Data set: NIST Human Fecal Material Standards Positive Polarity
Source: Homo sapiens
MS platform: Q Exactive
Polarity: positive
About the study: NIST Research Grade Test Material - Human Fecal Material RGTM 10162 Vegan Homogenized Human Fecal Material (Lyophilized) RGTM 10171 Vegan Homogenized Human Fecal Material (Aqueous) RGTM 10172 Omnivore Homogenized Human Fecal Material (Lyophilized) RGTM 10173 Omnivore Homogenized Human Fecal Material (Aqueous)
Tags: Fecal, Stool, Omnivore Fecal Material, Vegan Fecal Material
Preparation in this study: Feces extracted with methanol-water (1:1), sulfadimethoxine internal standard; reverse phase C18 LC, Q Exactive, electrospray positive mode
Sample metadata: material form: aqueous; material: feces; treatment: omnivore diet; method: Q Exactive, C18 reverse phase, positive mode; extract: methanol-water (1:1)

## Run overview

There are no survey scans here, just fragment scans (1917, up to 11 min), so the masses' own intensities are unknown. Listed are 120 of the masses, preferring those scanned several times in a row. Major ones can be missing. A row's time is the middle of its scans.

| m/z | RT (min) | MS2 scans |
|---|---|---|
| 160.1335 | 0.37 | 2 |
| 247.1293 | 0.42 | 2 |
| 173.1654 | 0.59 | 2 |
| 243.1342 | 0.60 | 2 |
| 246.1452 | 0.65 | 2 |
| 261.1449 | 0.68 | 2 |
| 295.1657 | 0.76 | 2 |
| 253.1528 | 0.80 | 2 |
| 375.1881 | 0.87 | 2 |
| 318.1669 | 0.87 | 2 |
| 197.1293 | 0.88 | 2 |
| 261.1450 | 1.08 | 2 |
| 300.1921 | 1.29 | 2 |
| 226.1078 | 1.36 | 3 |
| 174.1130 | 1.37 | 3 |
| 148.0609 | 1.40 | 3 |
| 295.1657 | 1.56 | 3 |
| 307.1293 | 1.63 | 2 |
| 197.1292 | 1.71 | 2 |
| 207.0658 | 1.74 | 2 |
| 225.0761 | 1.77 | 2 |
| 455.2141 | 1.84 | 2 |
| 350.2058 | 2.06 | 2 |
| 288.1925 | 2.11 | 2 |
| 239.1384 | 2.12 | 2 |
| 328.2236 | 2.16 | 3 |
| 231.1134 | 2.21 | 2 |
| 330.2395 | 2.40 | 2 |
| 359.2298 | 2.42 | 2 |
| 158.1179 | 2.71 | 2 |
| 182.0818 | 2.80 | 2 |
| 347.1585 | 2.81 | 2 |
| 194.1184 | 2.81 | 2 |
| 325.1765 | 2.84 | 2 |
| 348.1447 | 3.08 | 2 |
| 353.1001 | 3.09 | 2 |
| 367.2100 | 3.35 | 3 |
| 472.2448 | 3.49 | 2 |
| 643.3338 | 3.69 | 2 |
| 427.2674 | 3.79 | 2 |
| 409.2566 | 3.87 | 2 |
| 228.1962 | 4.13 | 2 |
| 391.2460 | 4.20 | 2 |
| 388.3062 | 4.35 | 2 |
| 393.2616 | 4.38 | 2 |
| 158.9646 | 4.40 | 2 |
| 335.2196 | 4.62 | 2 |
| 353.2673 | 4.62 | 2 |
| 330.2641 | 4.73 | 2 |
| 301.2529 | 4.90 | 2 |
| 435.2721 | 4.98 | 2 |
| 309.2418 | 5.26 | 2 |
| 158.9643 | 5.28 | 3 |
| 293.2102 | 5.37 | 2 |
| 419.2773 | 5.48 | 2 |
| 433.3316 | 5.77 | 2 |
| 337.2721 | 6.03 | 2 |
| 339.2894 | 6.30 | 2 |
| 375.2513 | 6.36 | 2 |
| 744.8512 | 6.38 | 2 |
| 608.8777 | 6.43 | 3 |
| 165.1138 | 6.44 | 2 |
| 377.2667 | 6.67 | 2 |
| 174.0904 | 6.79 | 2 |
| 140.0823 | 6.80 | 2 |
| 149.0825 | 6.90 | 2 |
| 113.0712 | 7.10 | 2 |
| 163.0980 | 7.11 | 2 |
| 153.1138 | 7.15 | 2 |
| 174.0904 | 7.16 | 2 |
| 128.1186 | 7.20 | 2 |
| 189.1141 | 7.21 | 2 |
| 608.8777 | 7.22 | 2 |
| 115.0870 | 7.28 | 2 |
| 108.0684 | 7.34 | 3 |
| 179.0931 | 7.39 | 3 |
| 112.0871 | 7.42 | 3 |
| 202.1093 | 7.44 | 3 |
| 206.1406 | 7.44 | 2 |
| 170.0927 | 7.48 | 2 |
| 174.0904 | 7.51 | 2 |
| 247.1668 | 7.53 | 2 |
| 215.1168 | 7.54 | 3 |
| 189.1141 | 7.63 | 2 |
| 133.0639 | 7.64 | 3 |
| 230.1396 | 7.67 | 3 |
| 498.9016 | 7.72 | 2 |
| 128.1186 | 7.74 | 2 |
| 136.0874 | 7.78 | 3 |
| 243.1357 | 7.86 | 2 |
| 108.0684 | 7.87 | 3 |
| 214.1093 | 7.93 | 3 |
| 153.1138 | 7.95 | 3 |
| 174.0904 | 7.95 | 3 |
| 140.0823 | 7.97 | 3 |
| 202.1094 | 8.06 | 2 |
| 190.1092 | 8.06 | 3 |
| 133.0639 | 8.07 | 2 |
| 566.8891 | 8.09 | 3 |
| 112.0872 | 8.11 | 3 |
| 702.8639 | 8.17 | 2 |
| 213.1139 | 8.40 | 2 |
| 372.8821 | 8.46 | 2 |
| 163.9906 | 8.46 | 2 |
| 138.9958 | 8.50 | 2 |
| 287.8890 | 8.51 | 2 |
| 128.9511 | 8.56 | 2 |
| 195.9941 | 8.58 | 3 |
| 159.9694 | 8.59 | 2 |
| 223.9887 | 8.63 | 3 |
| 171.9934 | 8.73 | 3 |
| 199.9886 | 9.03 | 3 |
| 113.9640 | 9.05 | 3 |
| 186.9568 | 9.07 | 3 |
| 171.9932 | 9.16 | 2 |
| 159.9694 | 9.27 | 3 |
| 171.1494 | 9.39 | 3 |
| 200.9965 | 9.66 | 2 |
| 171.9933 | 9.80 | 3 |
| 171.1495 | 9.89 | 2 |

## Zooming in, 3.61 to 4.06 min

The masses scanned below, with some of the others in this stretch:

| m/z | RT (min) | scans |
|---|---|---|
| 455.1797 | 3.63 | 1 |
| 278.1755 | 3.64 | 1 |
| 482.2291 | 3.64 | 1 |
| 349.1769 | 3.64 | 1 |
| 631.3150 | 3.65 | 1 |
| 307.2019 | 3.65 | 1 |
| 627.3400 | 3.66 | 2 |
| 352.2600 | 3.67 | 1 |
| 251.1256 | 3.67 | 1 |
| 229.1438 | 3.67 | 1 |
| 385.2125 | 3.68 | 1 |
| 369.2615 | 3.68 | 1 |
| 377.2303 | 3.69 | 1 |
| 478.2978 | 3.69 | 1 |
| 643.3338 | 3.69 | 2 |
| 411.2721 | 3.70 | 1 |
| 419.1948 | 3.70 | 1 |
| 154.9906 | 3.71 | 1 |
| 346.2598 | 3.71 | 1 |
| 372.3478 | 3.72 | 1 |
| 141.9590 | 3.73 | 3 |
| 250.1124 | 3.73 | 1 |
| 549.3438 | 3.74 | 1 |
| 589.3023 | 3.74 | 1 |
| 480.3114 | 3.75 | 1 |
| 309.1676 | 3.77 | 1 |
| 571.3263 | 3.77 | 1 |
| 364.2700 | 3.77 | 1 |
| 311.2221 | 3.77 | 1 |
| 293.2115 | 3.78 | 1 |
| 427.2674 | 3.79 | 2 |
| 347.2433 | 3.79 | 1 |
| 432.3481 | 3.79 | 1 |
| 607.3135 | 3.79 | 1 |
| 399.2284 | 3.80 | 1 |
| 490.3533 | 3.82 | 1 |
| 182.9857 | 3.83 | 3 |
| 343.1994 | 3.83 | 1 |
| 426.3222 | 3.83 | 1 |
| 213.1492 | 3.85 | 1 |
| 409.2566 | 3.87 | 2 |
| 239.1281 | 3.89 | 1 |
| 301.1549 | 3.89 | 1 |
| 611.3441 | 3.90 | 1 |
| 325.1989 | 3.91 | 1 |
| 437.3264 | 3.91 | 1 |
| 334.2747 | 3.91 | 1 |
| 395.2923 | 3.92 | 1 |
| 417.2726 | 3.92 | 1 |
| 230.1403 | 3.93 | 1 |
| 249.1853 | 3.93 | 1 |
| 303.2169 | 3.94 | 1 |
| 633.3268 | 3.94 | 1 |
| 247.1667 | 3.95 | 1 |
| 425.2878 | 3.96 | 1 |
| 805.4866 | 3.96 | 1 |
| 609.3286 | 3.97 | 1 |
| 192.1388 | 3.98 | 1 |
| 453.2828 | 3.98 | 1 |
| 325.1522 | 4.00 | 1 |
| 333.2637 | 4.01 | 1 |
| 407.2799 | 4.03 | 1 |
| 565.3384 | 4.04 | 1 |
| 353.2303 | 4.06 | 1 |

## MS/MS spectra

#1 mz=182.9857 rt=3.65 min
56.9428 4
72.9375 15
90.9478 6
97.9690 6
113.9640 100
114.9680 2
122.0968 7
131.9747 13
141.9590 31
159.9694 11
Reads as inorganic or metal-containing ion. Estimated probability 0.80.

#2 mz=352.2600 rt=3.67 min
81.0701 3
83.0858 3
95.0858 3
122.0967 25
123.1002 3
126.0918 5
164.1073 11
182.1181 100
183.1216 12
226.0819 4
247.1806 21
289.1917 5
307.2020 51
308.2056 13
Best ion formula, uncertain: C19H34N3O3+. Estimated probability 0.82.
Peak formulas, by exact mass:
  m/z 122.0967 C8H12N+
  m/z 126.0918 C7H12NO+
  m/z 164.1073 C10H14NO+ (C9H20N2O2 lost)
  m/z 182.1181 C10H16NO2+ (C9H18N2O lost)
  m/z 247.1806 C15H23N2O+ (C4H11NO2 lost)
  m/z 289.1917 C17H25N2O2+
  m/z 307.2020 C17H27N2O3+ (C2H7N lost)

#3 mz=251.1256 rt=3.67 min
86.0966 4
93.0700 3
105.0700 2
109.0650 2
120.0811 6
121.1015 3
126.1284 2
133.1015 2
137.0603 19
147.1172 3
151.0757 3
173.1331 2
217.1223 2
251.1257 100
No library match. No confident formula. Low-mass fragments fit 121.1015 C9H13+, 120.0811 C8H10N+, 109.0650 C7H9O+, 93.0700 C7H9+, 86.0966 C5H12N+. Possible markers: 120.0811 (phenylalanine immonium), 86.0966 (leucine or isoleucine immonium).

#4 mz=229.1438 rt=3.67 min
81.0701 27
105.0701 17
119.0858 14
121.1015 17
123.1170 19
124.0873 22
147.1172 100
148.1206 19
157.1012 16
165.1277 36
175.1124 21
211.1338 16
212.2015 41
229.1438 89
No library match. No confident formula. Precursor loses H2O to 211.1338, 3 H2O to 175.1124, CH2O2 + H2O to 165.1277. Low-mass fragments fit 165.1277 C11H17O+, 124.0873 C6H10N3+, 123.1170 C9H15+, 121.1015 C9H13+, 81.0701 C6H9+.

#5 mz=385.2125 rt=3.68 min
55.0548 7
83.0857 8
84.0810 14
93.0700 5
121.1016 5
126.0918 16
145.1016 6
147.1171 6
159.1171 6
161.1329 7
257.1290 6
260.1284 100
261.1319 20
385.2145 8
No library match. Tentative formulas, best first: C22H29N2O4+ 0.66. Top candidate: [M+H]+ of C22H28N2O4. Under C22H29N2O4+: assigned ions: 260.1284 C15H18NO3+, 257.1290 C15H17N2O2+, 161.1329 C12H17+, 159.1171 C12H15+, 147.1171 C11H15+, 145.1016 C11H13+, 126.0918 C7H12NO+, 121.1016 C9H13+, 93.0700 C7H9+, 84.0810 C5H10N+, 83.0857 C6H11+, 55.0548 C4H7+.

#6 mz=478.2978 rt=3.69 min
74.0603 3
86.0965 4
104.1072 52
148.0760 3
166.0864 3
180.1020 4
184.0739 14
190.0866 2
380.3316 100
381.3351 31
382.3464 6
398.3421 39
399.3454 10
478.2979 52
Best ion formula, uncertain: C27H44NO4S+. Estimated probability 0.63. Class: Steroids and steroid derivatives.
Peak formulas, by exact mass:
  m/z 86.0965 C5H12N+
  m/z 104.1072 C5H14NO+
  m/z 180.1020 C10H14NO2+
  m/z 380.3316 C27H42N+ (H2O4S lost)
  m/z 382.3464 C27H44N+ (O4S lost)
  m/z 398.3421 C27H44NO+ (SO3 lost)
  m/z 478.2979 C27H44NO4S+ (precursor)

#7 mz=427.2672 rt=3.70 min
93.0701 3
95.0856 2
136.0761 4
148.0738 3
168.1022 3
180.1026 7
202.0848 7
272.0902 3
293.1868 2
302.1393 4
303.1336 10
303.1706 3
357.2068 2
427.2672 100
Best ion formula, uncertain: C21H40NaO7+. This ion alone may not settle the call.

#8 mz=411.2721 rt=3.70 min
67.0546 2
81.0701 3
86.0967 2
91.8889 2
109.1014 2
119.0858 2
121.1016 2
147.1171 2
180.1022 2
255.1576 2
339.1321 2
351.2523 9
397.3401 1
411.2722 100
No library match. No confident formula. Precursor loses C2H4O2 to 351.2523. Low-mass fragments fit 147.1171 C11H15+, 121.1016 C9H13+, 119.0858 C9H11+, 109.1014 C8H13+, 86.0967 C5H12N+, 81.0701 C6H9+, 67.0546 C5H7+. Possible markers: 86.0967 (leucine or isoleucine immonium).

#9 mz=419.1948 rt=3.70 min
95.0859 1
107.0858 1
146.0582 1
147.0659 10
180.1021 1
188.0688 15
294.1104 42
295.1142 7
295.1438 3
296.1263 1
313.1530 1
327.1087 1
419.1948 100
Best ion formula, uncertain: C23H28N2NaO4+. Estimated probability 0.60.
Peak formulas, by exact mass:
  m/z 147.0659 C6H11O4+
  m/z 188.0688 C9H11NNaO2+
  m/z 294.1104 C16H17NNaO3+ (C7H11NO lost)
  m/z 295.1438 C18H19N2O2+ (C5H9NaO2 lost)
  m/z 419.1948 C23H28N2NaO4+ (precursor)

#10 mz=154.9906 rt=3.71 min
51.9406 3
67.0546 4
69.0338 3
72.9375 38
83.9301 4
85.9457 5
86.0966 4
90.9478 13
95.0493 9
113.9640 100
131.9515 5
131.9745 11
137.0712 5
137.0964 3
Reads as inorganic or metal-containing ion. Estimated probability 0.80.

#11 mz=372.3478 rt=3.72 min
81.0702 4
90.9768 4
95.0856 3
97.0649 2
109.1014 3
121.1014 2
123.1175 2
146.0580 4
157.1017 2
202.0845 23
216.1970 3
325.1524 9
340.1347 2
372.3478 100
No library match. No confident formula. Low-mass fragments fit 157.1017 C12H13+, 123.1175 C9H15+, 121.1014 C9H13+, 109.1014 C8H13+, 97.0649 C6H9O+, 95.0856 C7H11+, 81.0702 C6H9+.

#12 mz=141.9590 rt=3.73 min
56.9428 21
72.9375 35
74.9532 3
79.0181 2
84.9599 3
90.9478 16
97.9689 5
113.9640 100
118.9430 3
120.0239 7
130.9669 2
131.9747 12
Reads as inorganic or metal-containing ion. Estimated probability 0.80.

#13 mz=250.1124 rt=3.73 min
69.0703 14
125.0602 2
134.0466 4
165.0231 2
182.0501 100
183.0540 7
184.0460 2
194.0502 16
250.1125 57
[M+H]+ of C11H15N5S; best candidate, uncertain: N-(3-methylbut-2-enyl)-2-methylsulfanyl-7H-purin-6-amine, CSc1nc(NCC=C(C)C)c2[nH]cnc2n1. Estimated probability 0.62.
Peak formulas, by exact mass:
  m/z 69.0703 C5H9+ (C6H7N5S lost)
  m/z 182.0501 C6H8N5S+ (C5H8 lost)
  m/z 194.0502 C7H8N5S+ (C4H8 lost)
  m/z 250.1125 C11H16N5S+ (precursor)
Possible structures for C11H15N5S [M+H]+ (probability):
  N-(3-methylbut-2-enyl)-2-methylsulfanyl-7H-purin-6-amine, CSc1nc(NCC=C(C)C)c2[nH]cnc2n1 62%
  not listed 38%

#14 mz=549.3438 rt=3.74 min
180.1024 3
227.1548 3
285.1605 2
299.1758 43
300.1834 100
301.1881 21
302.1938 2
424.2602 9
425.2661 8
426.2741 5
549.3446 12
Best ion formula, uncertain: C32H45N4O4+. This scan alone may not settle the call. Estimated probability 0.88.
Peak formulas, by exact mass:
  m/z 299.1758 C18H23N2O2+
  m/z 300.1834 C18H24N2O2+•
  m/z 424.2602 C25H34N3O3+ (C7H11NO lost)
  m/z 549.3446 C32H45N4O4+ (precursor)

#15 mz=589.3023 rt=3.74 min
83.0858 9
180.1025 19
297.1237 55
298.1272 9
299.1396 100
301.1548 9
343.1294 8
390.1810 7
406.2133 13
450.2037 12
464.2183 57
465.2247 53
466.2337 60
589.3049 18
C33H41N4O6+; most likely C33H40N4O6 as [M+H]+. No structure assigned. Estimated probability 0.93.
Peak formulas, by exact mass:
  m/z 83.0858 C6H11+
  m/z 180.1025 C10H14NO2+
  m/z 297.1237 C17H17N2O3+
  m/z 299.1396 C17H19N2O3+
  m/z 301.1548 C17H21N2O3+
  m/z 343.1294 C18H19N2O5+
  m/z 390.1810 C23H24N3O3+ (C10H17NO3 lost)
  m/z 406.2133 C24H28N3O3+ (C9H13NO3 lost)
  m/z 450.2037 C25H28N3O5+ (C8H13NO lost)
  m/z 464.2183 C26H30N3O5+ (C7H11NO lost)
  m/z 466.2337 C26H32N3O5+ (C7H9NO lost)
  m/z 589.3049 C33H41N4O6+ (precursor)

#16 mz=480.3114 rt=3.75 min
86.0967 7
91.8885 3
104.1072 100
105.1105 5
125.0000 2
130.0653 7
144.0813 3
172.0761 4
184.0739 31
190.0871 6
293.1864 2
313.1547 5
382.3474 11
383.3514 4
Level 3: LPC 15:1 | C23H46NO7P | [M+H]+. The chain is known only by its carbons and double bonds.
Peak formulas, by exact mass:
  m/z 86.0967 C5H12N+
  m/z 104.1072 C5H14NO+
  m/z 130.0653 C9H8N+
  m/z 172.0761 C11H10NO+
  m/z 184.0739 C5H15NO4P+
  m/z 190.0871 C11H12NO2+

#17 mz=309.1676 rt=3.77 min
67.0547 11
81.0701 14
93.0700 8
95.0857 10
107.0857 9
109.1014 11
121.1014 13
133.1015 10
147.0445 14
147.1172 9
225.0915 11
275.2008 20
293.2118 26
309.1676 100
Best ion formula, uncertain: C15H26NaO5+. Estimated probability 0.58.
Peak formulas, by exact mass:
  m/z 67.0547 C5H7+
  m/z 81.0701 C6H9+
  m/z 93.0700 C7H9+
  m/z 95.0857 C7H11+
  m/z 107.0857 C8H11+
  m/z 109.1014 C8H13+
  m/z 121.1014 C9H13+ (C6H13NaO5 lost)
  m/z 133.1015 C10H13+
  m/z 147.0445 C9H7O2+
  m/z 147.1172 C11H15+
  m/z 309.1676 C15H26NaO5+ (precursor)

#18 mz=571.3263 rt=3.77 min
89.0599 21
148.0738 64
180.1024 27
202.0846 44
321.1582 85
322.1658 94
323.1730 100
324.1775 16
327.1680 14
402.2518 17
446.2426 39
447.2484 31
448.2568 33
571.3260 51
Best ion formula, uncertain: C32H44N4NaO4+. Estimated probability 0.66.
Peak formulas, by exact mass:
  m/z 148.0738 C7H11NNaO+
  m/z 180.1024 C10H14NO2+
  m/z 202.0846 C10H13NNaO2+
  m/z 321.1582 C18H22N2NaO2+
  m/z 322.1658 C18H23N2NaO2+•
  m/z 327.1680 C17H24N2NaO3+
  m/z 402.2518 C24H33N3NaO+ (C8H11NO3 lost)
  m/z 446.2426 C25H33N3NaO3+ (C7H11NO lost)
  m/z 448.2568 C25H35N3NaO3+ (C7H9NO lost)
  m/z 571.3260 C32H44N4NaO4+ (precursor)

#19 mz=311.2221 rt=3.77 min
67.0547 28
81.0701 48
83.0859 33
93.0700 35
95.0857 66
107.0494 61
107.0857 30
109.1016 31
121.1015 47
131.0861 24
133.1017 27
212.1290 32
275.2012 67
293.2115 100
The ion is C18H31O4+. Estimated probability 1.00.
Peak formulas, by exact mass:
  m/z 67.0547 C5H7+
  m/z 81.0701 C6H9+
  m/z 83.0859 C6H11+
  m/z 93.0700 C7H9+
  m/z 95.0857 C7H11+
  m/z 107.0494 C7H7O+
  m/z 107.0857 C8H11+
  m/z 109.1016 C8H13+
  m/z 121.1015 C9H13+ (C9H18O4 lost)
  m/z 131.0861 C10H11+
  m/z 133.1017 C10H13+ (C8H18O4 lost)
  m/z 275.2012 C18H27O2+ (2 H2O lost)
  m/z 293.2115 C18H29O3+ (H2O lost)

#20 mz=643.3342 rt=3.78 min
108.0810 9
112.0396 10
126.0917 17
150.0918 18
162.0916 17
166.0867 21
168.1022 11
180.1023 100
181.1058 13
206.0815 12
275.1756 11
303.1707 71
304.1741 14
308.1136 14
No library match. Tentative formulas, best first: C33H47N4O9+ 0.12. Low-mass fragments fit 150.0918 C9H12NO+, 126.0917 C7H12NO+, 112.0396 C5H6NO2+, 108.0810 C7H10N+.

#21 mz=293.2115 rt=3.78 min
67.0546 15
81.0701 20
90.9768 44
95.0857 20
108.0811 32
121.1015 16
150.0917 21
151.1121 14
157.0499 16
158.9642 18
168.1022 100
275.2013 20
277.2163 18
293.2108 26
Best ion formula, uncertain: C18H29O3+. Much of the strong signal is not assigned to this ion.

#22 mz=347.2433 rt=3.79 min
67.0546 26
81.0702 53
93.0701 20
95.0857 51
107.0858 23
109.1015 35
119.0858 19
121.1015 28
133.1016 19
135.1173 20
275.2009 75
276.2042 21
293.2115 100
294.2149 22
C18H35O6+; most likely C18H34O6 as [M+H]+. No structure assigned. Estimated probability 0.99. Class: Fatty Acyls.
Peak formulas, by exact mass:
  m/z 67.0546 C5H7+
  m/z 81.0702 C6H9+
  m/z 93.0701 C7H9+
  m/z 95.0857 C7H11+
  m/z 107.0858 C8H11+
  m/z 109.1015 C8H13+
  m/z 119.0858 C9H11+
  m/z 121.1015 C9H13+
  m/z 133.1016 C10H13+
  m/z 135.1173 C10H15+
  m/z 275.2009 C18H27O2+
  m/z 293.2115 C18H29O3+ (3 H2O lost)

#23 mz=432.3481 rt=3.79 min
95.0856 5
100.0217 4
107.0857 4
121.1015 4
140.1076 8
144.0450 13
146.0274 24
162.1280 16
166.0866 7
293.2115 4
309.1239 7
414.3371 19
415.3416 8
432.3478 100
C27H46NO3+; most likely C27H45NO3 as [M+H]+. No structure assigned. Estimated probability 0.94.
Peak formulas, by exact mass:
  m/z 95.0856 C7H11+
  m/z 107.0857 C8H11+
  m/z 121.1015 C9H13+
  m/z 140.1076 C8H14NO+
  m/z 144.0450 C9H6NO+
  m/z 162.1280 C11H16N+
  m/z 166.0866 C9H12NO2+
  m/z 293.2115 C18H29O3+ (C9H17N lost)
  m/z 414.3371 C27H44NO2+ (H2O lost)
  m/z 432.3478 C27H46NO3+ (precursor)

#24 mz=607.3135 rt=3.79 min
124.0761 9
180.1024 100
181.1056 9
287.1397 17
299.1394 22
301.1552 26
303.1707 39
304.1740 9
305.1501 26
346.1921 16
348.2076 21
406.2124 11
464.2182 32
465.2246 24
C33H43N4O7+; most likely C33H42N4O7 as [M+H]+. No structure assigned. Estimated probability 0.91.
Peak formulas, by exact mass:
  m/z 124.0761 C7H10NO+
  m/z 180.1024 C10H14NO2+
  m/z 287.1397 C16H19N2O3+
  m/z 299.1394 C17H19N2O3+
  m/z 301.1552 C17H21N2O3+
  m/z 303.1707 C17H23N2O3+
  m/z 305.1501 C16H21N2O4+
  m/z 346.1921 C22H24N3O+
  m/z 348.2076 C22H26N3O+
  m/z 406.2124 C24H28N3O3+
  m/z 464.2182 C26H30N3O5+ (C7H13NO2 lost)

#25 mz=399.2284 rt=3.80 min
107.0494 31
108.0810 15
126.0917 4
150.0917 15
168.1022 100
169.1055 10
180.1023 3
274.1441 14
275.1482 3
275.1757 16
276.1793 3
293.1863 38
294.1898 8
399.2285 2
C23H31N2O4+; most likely C23H30N2O4 as [M+H]+. No structure assigned. Estimated probability 0.85.
Peak formulas, by exact mass:
  m/z 107.0494 C7H7O+
  m/z 108.0810 C7H10N+
  m/z 150.0917 C9H12NO+
  m/z 168.1022 C9H14NO2+
  m/z 274.1441 C16H20NO3+ (C7H11NO lost)
  m/z 275.1757 C16H23N2O2+ (C7H8O2 lost)
  m/z 293.1863 C16H25N2O3+ (C7H6O lost)
  m/z 399.2285 C23H31N2O4+ (precursor)

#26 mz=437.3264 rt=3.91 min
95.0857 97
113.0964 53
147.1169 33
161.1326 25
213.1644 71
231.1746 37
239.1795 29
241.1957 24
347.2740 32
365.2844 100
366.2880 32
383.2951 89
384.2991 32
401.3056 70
C26H45O5+; most likely C26H44O5 as [M+H]+. No structure assigned. Estimated probability 0.78.
Peak formulas, by exact mass:
  m/z 95.0857 C7H11+
  m/z 113.0964 C7H13O+
  m/z 147.1169 C11H15+
  m/z 161.1326 C12H17+
  m/z 213.1644 C16H21+
  m/z 231.1746 C16H23O+
  m/z 239.1795 C18H23+
  m/z 347.2740 C26H35+
  m/z 365.2844 C26H37O+
  m/z 383.2951 C26H39O2+ (3 H2O lost)
  m/z 401.3056 C26H41O3+ (2 H2O lost)

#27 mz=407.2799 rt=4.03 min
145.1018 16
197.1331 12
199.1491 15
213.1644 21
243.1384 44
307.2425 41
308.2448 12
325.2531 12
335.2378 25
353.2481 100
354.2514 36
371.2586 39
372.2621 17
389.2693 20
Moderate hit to 3-alpha-7-beta-12-keto, CC12CCC(O)CC1CC(O)C1C2CC(=O)C2(C)C(C(C)CCC(=O)O)CCC12; C24H38O5 as [M+H]+. The formula is firmer than the structure.
Peak formulas, by exact mass:
  m/z 145.1018 C11H13+
  m/z 197.1331 C15H17+
  m/z 199.1491 C15H19+
  m/z 213.1644 C16H21+ (C8H18O5 lost)
  m/z 307.2425 C23H31+
  m/z 325.2531 C23H33O+
  m/z 335.2378 C24H31O+
  m/z 353.2481 C24H33O2+ (3 H2O lost)
  m/z 371.2586 C24H35O3+ (2 H2O lost)
  m/z 389.2693 C24H37O4+ (H2O lost)

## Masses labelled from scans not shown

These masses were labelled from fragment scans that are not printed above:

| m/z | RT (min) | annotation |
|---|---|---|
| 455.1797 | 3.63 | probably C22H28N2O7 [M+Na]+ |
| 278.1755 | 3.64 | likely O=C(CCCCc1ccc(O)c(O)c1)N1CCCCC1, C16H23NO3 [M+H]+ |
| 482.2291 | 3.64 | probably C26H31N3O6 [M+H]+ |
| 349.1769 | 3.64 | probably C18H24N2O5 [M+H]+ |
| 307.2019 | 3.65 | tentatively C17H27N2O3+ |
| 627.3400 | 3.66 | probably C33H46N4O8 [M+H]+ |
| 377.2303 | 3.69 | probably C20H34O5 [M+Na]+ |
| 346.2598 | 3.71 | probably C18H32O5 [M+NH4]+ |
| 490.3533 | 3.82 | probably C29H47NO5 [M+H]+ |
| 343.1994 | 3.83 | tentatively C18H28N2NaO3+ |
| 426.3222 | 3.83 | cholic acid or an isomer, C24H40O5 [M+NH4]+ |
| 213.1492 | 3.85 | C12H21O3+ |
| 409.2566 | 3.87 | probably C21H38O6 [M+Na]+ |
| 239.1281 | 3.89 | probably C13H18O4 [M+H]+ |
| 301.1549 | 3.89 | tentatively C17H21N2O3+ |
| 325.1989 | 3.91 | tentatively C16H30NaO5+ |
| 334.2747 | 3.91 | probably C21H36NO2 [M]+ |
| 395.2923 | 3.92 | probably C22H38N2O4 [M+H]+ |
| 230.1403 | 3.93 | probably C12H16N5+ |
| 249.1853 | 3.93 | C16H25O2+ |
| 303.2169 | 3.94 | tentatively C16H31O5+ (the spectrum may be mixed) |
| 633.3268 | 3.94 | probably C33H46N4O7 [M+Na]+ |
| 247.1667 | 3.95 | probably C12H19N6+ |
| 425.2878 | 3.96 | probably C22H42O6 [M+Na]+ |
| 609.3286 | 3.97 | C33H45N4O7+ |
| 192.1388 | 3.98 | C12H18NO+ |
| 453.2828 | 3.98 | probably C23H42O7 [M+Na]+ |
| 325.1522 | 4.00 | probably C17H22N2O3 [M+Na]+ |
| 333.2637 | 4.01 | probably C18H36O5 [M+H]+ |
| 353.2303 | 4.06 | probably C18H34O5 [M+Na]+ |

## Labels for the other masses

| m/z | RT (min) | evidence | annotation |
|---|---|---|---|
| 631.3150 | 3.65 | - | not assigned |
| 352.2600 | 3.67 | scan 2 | tentatively C19H34N3O3+ |
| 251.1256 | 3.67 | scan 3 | not assigned |
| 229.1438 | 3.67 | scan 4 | not assigned |
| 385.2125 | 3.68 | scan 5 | not assigned |
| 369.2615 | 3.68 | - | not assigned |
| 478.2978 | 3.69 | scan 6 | tentatively C27H44NO4S+ |
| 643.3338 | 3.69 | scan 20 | not assigned |
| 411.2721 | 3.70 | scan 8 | not assigned |
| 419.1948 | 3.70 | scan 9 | tentatively C23H28N2NaO4+ |
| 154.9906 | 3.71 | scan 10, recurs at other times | probably an inorganic or metal-containing ion (perhaps background, or a peak's tail) |
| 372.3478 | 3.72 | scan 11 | not assigned |
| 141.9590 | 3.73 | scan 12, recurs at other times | probably an inorganic or metal-containing ion (perhaps background, or a peak's tail) |
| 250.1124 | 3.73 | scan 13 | tentatively N-(3-methylbut-2-enyl)-2-methylsulfanyl-7H-purin-6-amine, C11H15N5S [M+H]+ |
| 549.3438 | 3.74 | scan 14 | tentatively C32H45N4O4+ |
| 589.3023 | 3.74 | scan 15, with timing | probably [M+H-H2O]+ of the molecule that gives 607.3135 (C33H42N4O7) |
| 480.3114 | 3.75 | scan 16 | LPC 15:1, C23H46NO7P [M+H]+ |
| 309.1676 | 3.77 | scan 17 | tentatively C15H26NaO5+ |
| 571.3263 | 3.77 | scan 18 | tentatively C32H44N4NaO4+ |
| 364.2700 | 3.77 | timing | probably [M+NH4]+ of the molecule that gives 347.2433 (C18H34O6) |
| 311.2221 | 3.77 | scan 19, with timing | probably [M+H-2H2O]+ of the molecule that gives 347.2433 (C18H34O6) |
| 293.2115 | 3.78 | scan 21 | tentatively C18H29O3+ (the spectrum may be mixed) |
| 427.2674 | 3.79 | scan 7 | tentatively C21H40NaO7+ |
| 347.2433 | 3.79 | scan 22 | probably C18H34O6 [M+H]+ |
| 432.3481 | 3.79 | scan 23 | probably C27H45NO3 [M+H]+ |
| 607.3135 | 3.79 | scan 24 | probably C33H42N4O7 [M+H]+ |
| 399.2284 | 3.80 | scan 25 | probably C23H30N2O4 [M+H]+ |
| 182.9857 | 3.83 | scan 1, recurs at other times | probably an inorganic or metal-containing ion (perhaps background, or a peak's tail) |
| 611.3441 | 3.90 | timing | probably [M+H]+ of the molecule that gives 633.3268 (C33H46N4O7) |
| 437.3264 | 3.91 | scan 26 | probably C26H44O5 [M+H]+ |
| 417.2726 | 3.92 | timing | probably [M+Na]+ of the molecule that gives 395.2923 (C22H38N2O4) |
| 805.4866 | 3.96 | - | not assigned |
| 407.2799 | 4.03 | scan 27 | tentatively 3-alpha-7-beta-12-keto or an isomer, C24H38O5 [M+H]+ |
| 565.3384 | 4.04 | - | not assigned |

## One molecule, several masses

- At 3.79 min, 3 masses probably come from one molecule, C18H34O6: 347.2433 [M+H]+, 364.2700 [M+NH4]+ and 311.2221 [M+H-2H2O]+.
- At 3.79 min, 2 masses probably come from one molecule, C33H42N4O7: 607.3135 [M+H]+ and 589.3023 [M+H-H2O]+.
- At 3.92 min, 2 masses probably come from one molecule, C22H38N2O4: 395.2923 [M+H]+ and 417.2726 [M+Na]+.
- At 3.94 min, 2 masses probably come from one molecule, C33H46N4O7: 633.3268 [M+Na]+ and 611.3441 [M+H]+.